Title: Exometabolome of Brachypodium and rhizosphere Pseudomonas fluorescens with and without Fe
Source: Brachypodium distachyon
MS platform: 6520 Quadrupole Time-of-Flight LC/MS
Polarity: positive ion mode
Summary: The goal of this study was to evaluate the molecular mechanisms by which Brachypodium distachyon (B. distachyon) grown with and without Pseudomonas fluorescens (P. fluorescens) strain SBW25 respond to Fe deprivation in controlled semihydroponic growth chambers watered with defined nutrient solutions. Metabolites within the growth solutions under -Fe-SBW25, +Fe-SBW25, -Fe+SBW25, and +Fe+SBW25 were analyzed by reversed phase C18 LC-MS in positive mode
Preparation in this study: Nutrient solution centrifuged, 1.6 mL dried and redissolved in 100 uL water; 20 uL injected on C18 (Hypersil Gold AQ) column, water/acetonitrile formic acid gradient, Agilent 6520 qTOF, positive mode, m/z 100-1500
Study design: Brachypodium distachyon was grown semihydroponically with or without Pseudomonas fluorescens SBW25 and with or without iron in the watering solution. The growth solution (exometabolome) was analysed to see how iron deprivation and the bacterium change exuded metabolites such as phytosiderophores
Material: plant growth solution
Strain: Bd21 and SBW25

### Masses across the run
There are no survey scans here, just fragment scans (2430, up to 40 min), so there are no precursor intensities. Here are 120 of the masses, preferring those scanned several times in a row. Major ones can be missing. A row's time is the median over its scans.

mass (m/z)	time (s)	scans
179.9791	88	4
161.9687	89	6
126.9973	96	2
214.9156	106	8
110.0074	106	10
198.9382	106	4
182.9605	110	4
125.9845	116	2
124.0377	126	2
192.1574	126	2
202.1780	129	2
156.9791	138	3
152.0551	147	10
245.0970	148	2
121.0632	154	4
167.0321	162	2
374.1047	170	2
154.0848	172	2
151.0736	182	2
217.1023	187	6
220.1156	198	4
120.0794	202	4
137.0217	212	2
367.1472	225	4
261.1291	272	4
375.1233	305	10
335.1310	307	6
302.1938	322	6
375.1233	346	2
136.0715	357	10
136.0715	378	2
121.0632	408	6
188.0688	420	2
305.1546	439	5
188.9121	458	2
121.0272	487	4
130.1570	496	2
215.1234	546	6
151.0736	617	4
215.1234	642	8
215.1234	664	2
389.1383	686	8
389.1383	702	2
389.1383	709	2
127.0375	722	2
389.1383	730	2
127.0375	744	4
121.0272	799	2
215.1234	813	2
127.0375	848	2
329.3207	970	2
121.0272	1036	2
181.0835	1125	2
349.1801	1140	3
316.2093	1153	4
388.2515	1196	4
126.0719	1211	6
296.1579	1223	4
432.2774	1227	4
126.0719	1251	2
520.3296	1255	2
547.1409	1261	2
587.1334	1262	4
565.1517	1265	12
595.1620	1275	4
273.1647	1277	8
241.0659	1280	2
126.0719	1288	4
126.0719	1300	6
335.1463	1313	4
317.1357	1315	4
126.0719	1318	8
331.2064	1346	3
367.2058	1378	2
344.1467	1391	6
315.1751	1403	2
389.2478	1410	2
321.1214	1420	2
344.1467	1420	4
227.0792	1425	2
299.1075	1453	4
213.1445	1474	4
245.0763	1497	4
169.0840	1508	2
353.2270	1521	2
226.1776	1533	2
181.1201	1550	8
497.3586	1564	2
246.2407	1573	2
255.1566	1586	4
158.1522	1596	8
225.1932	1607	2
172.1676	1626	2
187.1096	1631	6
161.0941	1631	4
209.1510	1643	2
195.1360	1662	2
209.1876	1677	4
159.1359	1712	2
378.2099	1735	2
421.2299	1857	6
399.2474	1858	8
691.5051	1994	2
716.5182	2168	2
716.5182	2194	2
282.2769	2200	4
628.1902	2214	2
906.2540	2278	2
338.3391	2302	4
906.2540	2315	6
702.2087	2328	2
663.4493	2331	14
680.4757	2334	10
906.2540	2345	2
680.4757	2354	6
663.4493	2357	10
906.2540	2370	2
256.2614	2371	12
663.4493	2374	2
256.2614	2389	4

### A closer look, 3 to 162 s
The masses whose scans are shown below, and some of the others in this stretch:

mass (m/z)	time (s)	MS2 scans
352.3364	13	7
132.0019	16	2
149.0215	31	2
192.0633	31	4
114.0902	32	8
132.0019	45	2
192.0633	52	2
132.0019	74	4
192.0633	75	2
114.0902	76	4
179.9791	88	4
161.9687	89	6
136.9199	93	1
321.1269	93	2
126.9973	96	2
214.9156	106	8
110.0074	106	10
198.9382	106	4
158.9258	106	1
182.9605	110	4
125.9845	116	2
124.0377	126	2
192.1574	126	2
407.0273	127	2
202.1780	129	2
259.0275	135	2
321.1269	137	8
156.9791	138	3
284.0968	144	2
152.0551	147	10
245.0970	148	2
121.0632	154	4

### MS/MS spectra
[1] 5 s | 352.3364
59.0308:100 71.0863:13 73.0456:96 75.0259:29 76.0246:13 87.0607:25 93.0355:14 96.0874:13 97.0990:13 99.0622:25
No formula scored well. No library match.

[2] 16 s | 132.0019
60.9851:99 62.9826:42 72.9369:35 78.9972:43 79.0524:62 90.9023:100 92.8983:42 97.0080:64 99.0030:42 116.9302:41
Reads as inorganic or metal-containing ion. A better scan would help confirm this.

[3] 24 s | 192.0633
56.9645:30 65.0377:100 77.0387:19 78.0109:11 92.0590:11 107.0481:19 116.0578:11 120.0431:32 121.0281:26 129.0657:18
C10H10NO3+; most likely C10H9NO3 as [M+H]+. No structure assigned.
Assigned peaks: m/z 65.0377 C5H5+; m/z 77.0387 C6H5+; m/z 107.0481 C7H7O+ loss of C3H3NO2; m/z 120.0431 C7H6NO+ loss of C3H4O2; m/z 121.0281 C7H5O2+ loss of C3H5NO

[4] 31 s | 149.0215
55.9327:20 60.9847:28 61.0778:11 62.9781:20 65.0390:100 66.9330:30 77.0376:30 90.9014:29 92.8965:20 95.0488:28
Best ion formula, uncertain: C8H5O3+. A better scan would help confirm this. Much of the strong signal is not assigned to this ion.

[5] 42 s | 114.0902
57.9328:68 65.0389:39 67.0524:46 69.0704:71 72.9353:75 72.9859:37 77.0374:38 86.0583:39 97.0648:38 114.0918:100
C6H12NO+; most likely C6H11NO as [M+H]+. No structure assigned. Much of the strong signal is not assigned to this ion.

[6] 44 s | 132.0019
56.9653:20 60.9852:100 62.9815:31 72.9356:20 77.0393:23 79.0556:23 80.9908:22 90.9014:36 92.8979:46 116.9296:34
Reads as inorganic or metal-containing ion. A better scan would help confirm this.

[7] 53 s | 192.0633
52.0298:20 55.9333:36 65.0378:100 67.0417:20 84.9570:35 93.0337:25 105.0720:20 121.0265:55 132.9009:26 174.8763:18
C10H10NO3+; most likely C10H9NO3 as [M+H]+. No structure assigned. A better scan would help confirm this.
Assigned peaks: m/z 65.0378 C5H5+; m/z 93.0337 C6H5O+ loss of C4H5NO2; m/z 121.0265 C7H5O2+ loss of C3H5NO

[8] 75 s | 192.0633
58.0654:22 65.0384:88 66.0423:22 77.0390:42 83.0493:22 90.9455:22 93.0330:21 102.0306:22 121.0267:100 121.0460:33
Best ion formula, uncertain: C10H10NO3+.
Assigned peaks: m/z 65.0384 C5H5+; m/z 77.0390 C6H5+; m/z 83.0493 C5H7O+; m/z 93.0330 C6H5O+ loss of C4H5NO2; m/z 121.0267 C7H5O2+ loss of C3H5NO

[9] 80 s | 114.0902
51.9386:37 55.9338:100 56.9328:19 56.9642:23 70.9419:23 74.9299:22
Reads as inorganic or metal-containing ion.

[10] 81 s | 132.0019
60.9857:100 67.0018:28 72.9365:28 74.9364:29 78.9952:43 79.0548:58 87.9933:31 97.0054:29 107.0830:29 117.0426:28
Reads as inorganic or metal-containing ion. A better scan would help confirm this.

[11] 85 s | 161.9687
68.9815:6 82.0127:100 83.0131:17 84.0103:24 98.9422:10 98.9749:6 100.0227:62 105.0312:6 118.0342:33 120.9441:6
Neutral losses: SO3 to 82.0127. No formula scored well. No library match.

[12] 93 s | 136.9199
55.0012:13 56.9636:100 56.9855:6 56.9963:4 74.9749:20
Reads as inorganic or metal-containing ion. A better scan would help confirm this.

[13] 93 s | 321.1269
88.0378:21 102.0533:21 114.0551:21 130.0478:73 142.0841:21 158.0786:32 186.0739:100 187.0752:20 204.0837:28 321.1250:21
C12H21N2O8+; most likely C12H20N2O8 as [M+H]+. No structure assigned.

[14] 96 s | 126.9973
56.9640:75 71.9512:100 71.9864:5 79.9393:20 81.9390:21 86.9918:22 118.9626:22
Reads as inorganic or metal-containing ion.

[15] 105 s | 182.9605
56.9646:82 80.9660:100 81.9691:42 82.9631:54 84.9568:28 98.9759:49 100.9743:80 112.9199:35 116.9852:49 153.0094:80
Reads as inorganic or metal-containing ion. A better scan would help confirm this.

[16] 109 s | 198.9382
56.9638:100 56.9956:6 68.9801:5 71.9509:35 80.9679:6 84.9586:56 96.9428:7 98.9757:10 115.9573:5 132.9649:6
Reads as inorganic or metal-containing ion.

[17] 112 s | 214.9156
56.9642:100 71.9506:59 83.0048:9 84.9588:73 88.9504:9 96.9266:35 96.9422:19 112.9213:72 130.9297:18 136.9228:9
Reads as inorganic or metal-containing ion.

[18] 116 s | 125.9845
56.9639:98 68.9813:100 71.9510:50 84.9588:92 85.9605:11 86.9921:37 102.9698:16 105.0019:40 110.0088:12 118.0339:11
Reads as magnesium adduct ion (MgC3H4NOS+).

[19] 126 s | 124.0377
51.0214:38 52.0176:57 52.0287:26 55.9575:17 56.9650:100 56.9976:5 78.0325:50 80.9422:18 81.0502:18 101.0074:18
Best ion formula, uncertain: C6H6NO2+. Much of the strong signal is not assigned to this ion.

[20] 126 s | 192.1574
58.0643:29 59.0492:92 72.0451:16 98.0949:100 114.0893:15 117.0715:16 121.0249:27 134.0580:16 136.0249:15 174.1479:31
C9H22NO3+; most likely C9H21NO3 as [M+H]+. No structure assigned.
Assigned peaks: m/z 58.0643 C3H8N+; m/z 59.0492 C3H7O+; m/z 98.0949 C6H12N+; m/z 114.0893 C6H12NO+; m/z 174.1479 C9H20NO2+ loss of H2O
Structure candidates for C9H21NO3 [M+H]+, most likely first: Triisopropanolamine, CC(O)CN(CC(C)O)CC(C)O: 32%; not listed: 68%

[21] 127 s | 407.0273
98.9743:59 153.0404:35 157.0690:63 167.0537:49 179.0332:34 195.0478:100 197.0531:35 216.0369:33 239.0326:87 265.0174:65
No formula scored well. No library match.

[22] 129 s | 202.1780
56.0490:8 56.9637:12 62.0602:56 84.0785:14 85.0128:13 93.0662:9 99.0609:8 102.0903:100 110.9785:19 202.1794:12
C11H24NO2+; most likely C11H23NO2 as [M+H]+. No structure assigned.
Assigned peaks: m/z 56.0490 C3H6N+; m/z 62.0602 C2H8NO+; m/z 102.0903 C5H12NO+; m/z 202.1794 precursor
Structure candidates for C11H23NO2 [M+H]+, most likely first: 4-Hydroxy-1-(2-hydroxyethyl)-2,2,6,6-tetramethylpiperidine, CC1(C)CC(O)CC(C)(C)N1CCO: 21%; not listed: 79%

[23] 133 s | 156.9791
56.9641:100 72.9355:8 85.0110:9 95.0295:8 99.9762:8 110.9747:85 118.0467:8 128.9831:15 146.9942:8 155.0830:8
Best ion formula, uncertain: C2H5O6S+.
Assigned peaks: m/z 110.9747 CH3O4S+ loss of CH2O2; m/z 128.9831 CH5O5S+ loss of CO

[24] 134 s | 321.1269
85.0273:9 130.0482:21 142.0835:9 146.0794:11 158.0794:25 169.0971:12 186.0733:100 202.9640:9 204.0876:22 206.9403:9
C12H21N2O8+; most likely C12H20N2O8 as [M+H]+. No structure assigned. Likely class: Carboxylic acids and derivatives.
Assigned peaks: m/z 85.0273 C4H5O2+; m/z 130.0482 C5H8NO3+; m/z 146.0794 C6H12NO3+; m/z 158.0794 C7H12NO3+; m/z 186.0733 C8H12NO4+; m/z 204.0876 C11H12N2O2+•
Structure candidates for C12H20N2O8 [M+H]+, most likely first: 3-epi-3-hydroxy-2'-deoxymugineic acid, O=C(O)C(O)CCNC(CCN1CC(O)C1C(=O)O)C(=O)O: 15%; Mugineic acid, O=C(O)C(O)CCNC(C(=O)O)C(O)CN1CCC1C(=O)O: 4%; not listed: 81%

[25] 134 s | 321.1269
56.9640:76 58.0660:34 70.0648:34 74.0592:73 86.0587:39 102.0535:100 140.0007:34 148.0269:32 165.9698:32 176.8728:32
Best ion formula, uncertain: C12H21N2O8+.

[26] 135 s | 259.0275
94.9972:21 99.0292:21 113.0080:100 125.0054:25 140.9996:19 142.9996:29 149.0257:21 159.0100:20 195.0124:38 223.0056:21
Neutral losses: 2 H2O to 223.0056, CH2O2 + H2O to 195.0124. No formula scored well. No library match.

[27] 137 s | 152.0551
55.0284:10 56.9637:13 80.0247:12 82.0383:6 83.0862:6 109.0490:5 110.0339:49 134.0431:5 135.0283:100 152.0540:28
Ion formula C5H6N5O+; adduct and structure open.
Assigned peaks: m/z 55.0284 C2H3N2+ loss of C3H3N3O; m/z 82.0383 C3H4N3+ loss of C2H2N2O; m/z 109.0490 C4H5N4+ loss of HNCO; m/z 110.0339 C4H4N3O+ loss of CH2N2; m/z 135.0283 C5H3N4O+ loss of NH3; m/z 152.0540 precursor

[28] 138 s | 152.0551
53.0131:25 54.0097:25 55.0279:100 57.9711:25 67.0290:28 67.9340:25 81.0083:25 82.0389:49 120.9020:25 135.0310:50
Ion formula C5H6N5O+; adduct and structure open.
Assigned peaks: m/z 53.0131 C2HN2+ loss of C3H5N3O; m/z 55.0279 C2H3N2+ loss of C3H3N3O; m/z 67.0290 C3H3N2+ loss of C2H3N3O; m/z 81.0083 C3HN2O+ loss of C2H5N3; m/z 82.0389 C3H4N3+ loss of C2H2N2O

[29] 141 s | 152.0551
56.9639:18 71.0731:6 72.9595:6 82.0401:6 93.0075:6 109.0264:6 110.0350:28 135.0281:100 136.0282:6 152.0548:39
Ion formula C5H6N5O+; adduct and structure open.
Assigned peaks: m/z 82.0401 C3H4N3+ loss of C2H2N2O; m/z 93.0075 C4HN2O+ loss of CH5N3; m/z 110.0350 C4H4N3O+ loss of CH2N2; m/z 135.0281 C5H3N4O+ loss of NH3; m/z 152.0548 precursor

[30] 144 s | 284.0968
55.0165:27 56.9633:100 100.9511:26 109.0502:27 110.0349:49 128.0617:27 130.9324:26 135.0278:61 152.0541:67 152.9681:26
Best ion formula, uncertain: C10H14N5O5+.
Assigned peaks: m/z 55.0165 C3H3O+; m/z 109.0502 C4H5N4+; m/z 135.0278 C4H7O5+; m/z 152.0541 C4H10NO5+
Structure candidates for C10H13N5O5 [M+H]+, most likely first: Guanosine, Nc1nc2c(ncn2C2OC(CO)C(O)C2O)c(=O)[nH]1: 10%; Nn1cnc2c(ncn2C2OC(CO)C(O)C2O)c1=O: 4%; not listed: 86%

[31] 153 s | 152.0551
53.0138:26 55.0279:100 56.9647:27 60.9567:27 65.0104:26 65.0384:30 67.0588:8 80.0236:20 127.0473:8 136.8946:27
Ion formula C5H6N5O+; adduct and structure open.
Assigned peaks: m/z 53.0138 C2HN2+ loss of C3H5N3O; m/z 55.0279 C2H3N2+ loss of C3H3N3O; m/z 80.0236 C3H2N3+ loss of C2H4N2O

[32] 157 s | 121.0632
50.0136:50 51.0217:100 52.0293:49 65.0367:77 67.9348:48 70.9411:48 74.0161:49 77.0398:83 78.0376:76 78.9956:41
Ion formula C8H9O+; adduct and structure open. A better scan would help confirm this.

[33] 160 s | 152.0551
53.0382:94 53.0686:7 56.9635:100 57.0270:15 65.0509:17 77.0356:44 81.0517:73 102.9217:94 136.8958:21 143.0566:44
Best ion formula, uncertain: C5H6N5O+. A better scan would help confirm this. Much of the strong signal is not assigned to this ion.

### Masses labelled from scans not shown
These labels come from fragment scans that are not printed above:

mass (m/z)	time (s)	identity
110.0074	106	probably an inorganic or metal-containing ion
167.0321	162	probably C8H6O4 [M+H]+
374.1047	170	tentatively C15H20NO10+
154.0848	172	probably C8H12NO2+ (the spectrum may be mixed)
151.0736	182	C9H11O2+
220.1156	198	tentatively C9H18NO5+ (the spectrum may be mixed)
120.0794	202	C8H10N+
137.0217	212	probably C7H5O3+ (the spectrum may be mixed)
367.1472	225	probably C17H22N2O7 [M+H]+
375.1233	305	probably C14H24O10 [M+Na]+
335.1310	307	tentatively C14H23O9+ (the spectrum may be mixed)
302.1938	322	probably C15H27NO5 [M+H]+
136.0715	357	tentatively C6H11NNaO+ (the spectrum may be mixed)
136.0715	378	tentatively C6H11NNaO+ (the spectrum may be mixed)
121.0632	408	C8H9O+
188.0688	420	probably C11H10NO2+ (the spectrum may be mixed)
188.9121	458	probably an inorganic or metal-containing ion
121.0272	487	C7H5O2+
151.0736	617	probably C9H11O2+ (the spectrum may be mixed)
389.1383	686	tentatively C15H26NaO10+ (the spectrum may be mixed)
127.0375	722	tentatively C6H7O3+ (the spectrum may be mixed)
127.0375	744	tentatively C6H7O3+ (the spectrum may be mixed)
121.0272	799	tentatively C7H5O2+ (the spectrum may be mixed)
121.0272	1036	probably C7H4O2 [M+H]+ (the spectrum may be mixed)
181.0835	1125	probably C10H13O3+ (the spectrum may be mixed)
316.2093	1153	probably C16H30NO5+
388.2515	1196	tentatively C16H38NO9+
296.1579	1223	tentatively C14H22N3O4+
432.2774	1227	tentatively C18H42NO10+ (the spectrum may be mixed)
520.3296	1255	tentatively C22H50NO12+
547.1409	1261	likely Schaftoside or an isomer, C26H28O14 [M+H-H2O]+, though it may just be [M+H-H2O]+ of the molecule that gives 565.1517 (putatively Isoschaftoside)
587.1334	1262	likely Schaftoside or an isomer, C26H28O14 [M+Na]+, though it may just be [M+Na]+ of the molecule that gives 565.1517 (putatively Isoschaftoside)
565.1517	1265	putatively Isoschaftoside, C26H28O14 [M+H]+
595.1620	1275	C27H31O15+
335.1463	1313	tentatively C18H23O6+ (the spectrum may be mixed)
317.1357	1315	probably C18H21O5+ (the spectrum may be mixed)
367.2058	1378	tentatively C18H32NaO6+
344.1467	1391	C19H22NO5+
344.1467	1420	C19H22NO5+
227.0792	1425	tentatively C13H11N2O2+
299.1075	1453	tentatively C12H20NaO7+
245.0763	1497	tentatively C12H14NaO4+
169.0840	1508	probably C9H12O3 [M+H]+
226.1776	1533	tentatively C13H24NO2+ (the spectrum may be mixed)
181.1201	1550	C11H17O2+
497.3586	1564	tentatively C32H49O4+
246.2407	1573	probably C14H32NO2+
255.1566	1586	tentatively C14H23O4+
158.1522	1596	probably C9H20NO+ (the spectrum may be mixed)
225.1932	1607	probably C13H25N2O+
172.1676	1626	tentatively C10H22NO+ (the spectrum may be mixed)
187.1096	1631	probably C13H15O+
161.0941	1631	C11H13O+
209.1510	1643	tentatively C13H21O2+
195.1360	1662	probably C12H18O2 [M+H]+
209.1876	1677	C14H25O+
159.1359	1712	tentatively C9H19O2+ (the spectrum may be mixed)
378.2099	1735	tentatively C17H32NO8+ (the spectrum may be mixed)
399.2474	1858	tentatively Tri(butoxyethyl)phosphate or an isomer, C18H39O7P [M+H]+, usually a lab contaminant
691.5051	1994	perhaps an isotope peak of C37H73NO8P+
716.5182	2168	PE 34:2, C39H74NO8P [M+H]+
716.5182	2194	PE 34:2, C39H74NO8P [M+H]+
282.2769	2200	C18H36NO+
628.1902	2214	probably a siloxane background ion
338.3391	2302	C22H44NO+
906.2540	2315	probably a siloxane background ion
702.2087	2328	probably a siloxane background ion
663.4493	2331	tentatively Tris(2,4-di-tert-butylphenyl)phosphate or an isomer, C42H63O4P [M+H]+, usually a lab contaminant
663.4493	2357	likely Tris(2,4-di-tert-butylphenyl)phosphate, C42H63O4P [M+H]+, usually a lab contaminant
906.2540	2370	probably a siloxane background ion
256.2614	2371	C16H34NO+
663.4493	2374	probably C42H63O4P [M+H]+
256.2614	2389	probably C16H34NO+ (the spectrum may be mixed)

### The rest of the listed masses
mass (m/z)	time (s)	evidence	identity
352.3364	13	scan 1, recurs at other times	unknown (perhaps background, or a peak's tail)
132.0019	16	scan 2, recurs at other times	probably an inorganic or metal-containing ion (perhaps background, or a peak's tail)
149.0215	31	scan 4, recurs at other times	tentatively C8H5O3+ (the spectrum may be mixed) (perhaps background, or a peak's tail)
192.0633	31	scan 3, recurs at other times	probably C10H9NO3 [M+H]+ (perhaps background, or a peak's tail)
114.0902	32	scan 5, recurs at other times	probably C6H11NO [M+H]+ (the spectrum may be mixed) (perhaps background, or a peak's tail)
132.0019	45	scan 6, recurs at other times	probably an inorganic or metal-containing ion (perhaps background, or a peak's tail)
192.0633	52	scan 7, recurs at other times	probably C10H9NO3 [M+H]+ (perhaps background, or a peak's tail)
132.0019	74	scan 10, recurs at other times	probably an inorganic or metal-containing ion (perhaps background, or a peak's tail)
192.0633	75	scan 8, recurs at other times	tentatively C10H10NO3+ (perhaps background, or a peak's tail)
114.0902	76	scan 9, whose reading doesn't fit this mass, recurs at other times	unknown (perhaps background, or a peak's tail)
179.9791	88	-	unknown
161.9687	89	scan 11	unknown
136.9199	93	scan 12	probably an inorganic or metal-containing ion
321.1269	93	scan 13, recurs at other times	probably C12H20N2O8 [M+H]+ (perhaps background, or a peak's tail)
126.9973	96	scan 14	probably an inorganic or metal-containing ion
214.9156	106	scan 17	probably an inorganic or metal-containing ion
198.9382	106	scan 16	probably an inorganic or metal-containing ion
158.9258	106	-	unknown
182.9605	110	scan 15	probably an inorganic or metal-containing ion
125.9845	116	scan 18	probably a magnesium adduct ion
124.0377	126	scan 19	tentatively C6H6NO2+ (the spectrum may be mixed)
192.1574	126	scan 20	probably C9H21NO3 [M+H]+
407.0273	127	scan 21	unknown
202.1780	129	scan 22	probably C11H23NO2 [M+H]+
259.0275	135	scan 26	unknown
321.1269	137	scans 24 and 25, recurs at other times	probably C12H20N2O8 [M+H]+ (perhaps background, or a peak's tail)
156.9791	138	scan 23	tentatively C2H5O6S+
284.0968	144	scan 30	tentatively C10H14N5O5+
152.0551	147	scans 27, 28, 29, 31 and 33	C5H6N5O+
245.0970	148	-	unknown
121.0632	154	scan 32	probably C8H9O+
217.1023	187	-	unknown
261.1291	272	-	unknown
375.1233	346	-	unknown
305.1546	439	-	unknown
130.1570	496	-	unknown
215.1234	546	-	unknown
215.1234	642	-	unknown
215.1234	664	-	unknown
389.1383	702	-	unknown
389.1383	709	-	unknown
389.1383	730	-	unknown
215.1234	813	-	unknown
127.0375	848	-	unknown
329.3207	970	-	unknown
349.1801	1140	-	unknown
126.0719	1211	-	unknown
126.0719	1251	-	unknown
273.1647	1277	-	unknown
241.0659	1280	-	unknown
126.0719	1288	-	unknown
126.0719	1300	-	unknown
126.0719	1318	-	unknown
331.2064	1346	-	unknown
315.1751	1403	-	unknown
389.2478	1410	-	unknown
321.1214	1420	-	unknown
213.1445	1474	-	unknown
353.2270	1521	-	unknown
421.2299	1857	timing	probably [M+Na]+ of the molecule that gives 399.2474 (tentatively Tri(butoxyethyl)phosphate or an isomer), usually a lab contaminant
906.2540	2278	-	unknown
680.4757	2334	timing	probably [M+NH4]+ of the molecule that gives 663.4493 (tentatively Tris(2,4-di-tert-butylphenyl)phosphate or an isomer), usually a lab contaminant
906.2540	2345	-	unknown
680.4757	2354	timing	probably [M+NH4]+ of the molecule that gives 663.4493 (likely Tris(2,4-di-tert-butylphenyl)phosphate), usually a lab contaminant

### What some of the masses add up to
- At 1858 s, 2 masses probably come from one molecule, tentatively Tri(butoxyethyl)phosphate or an isomer (C18H39O7P), usually a lab contaminant: 399.2474 [M+H]+ and 421.2299 [M+Na]+.
- At 2331 s, 2 masses probably come from one molecule, tentatively Tris(2,4-di-tert-butylphenyl)phosphate or an isomer (C42H63O4P), usually a lab contaminant: 663.4493 [M+H]+ and 680.4757 [M+NH4]+.
- At 2357 s, 2 masses probably come from one molecule, likely Tris(2,4-di-tert-butylphenyl)phosphate (C42H63O4P), usually a lab contaminant: 663.4493 [M+H]+ and 680.4757 [M+NH4]+.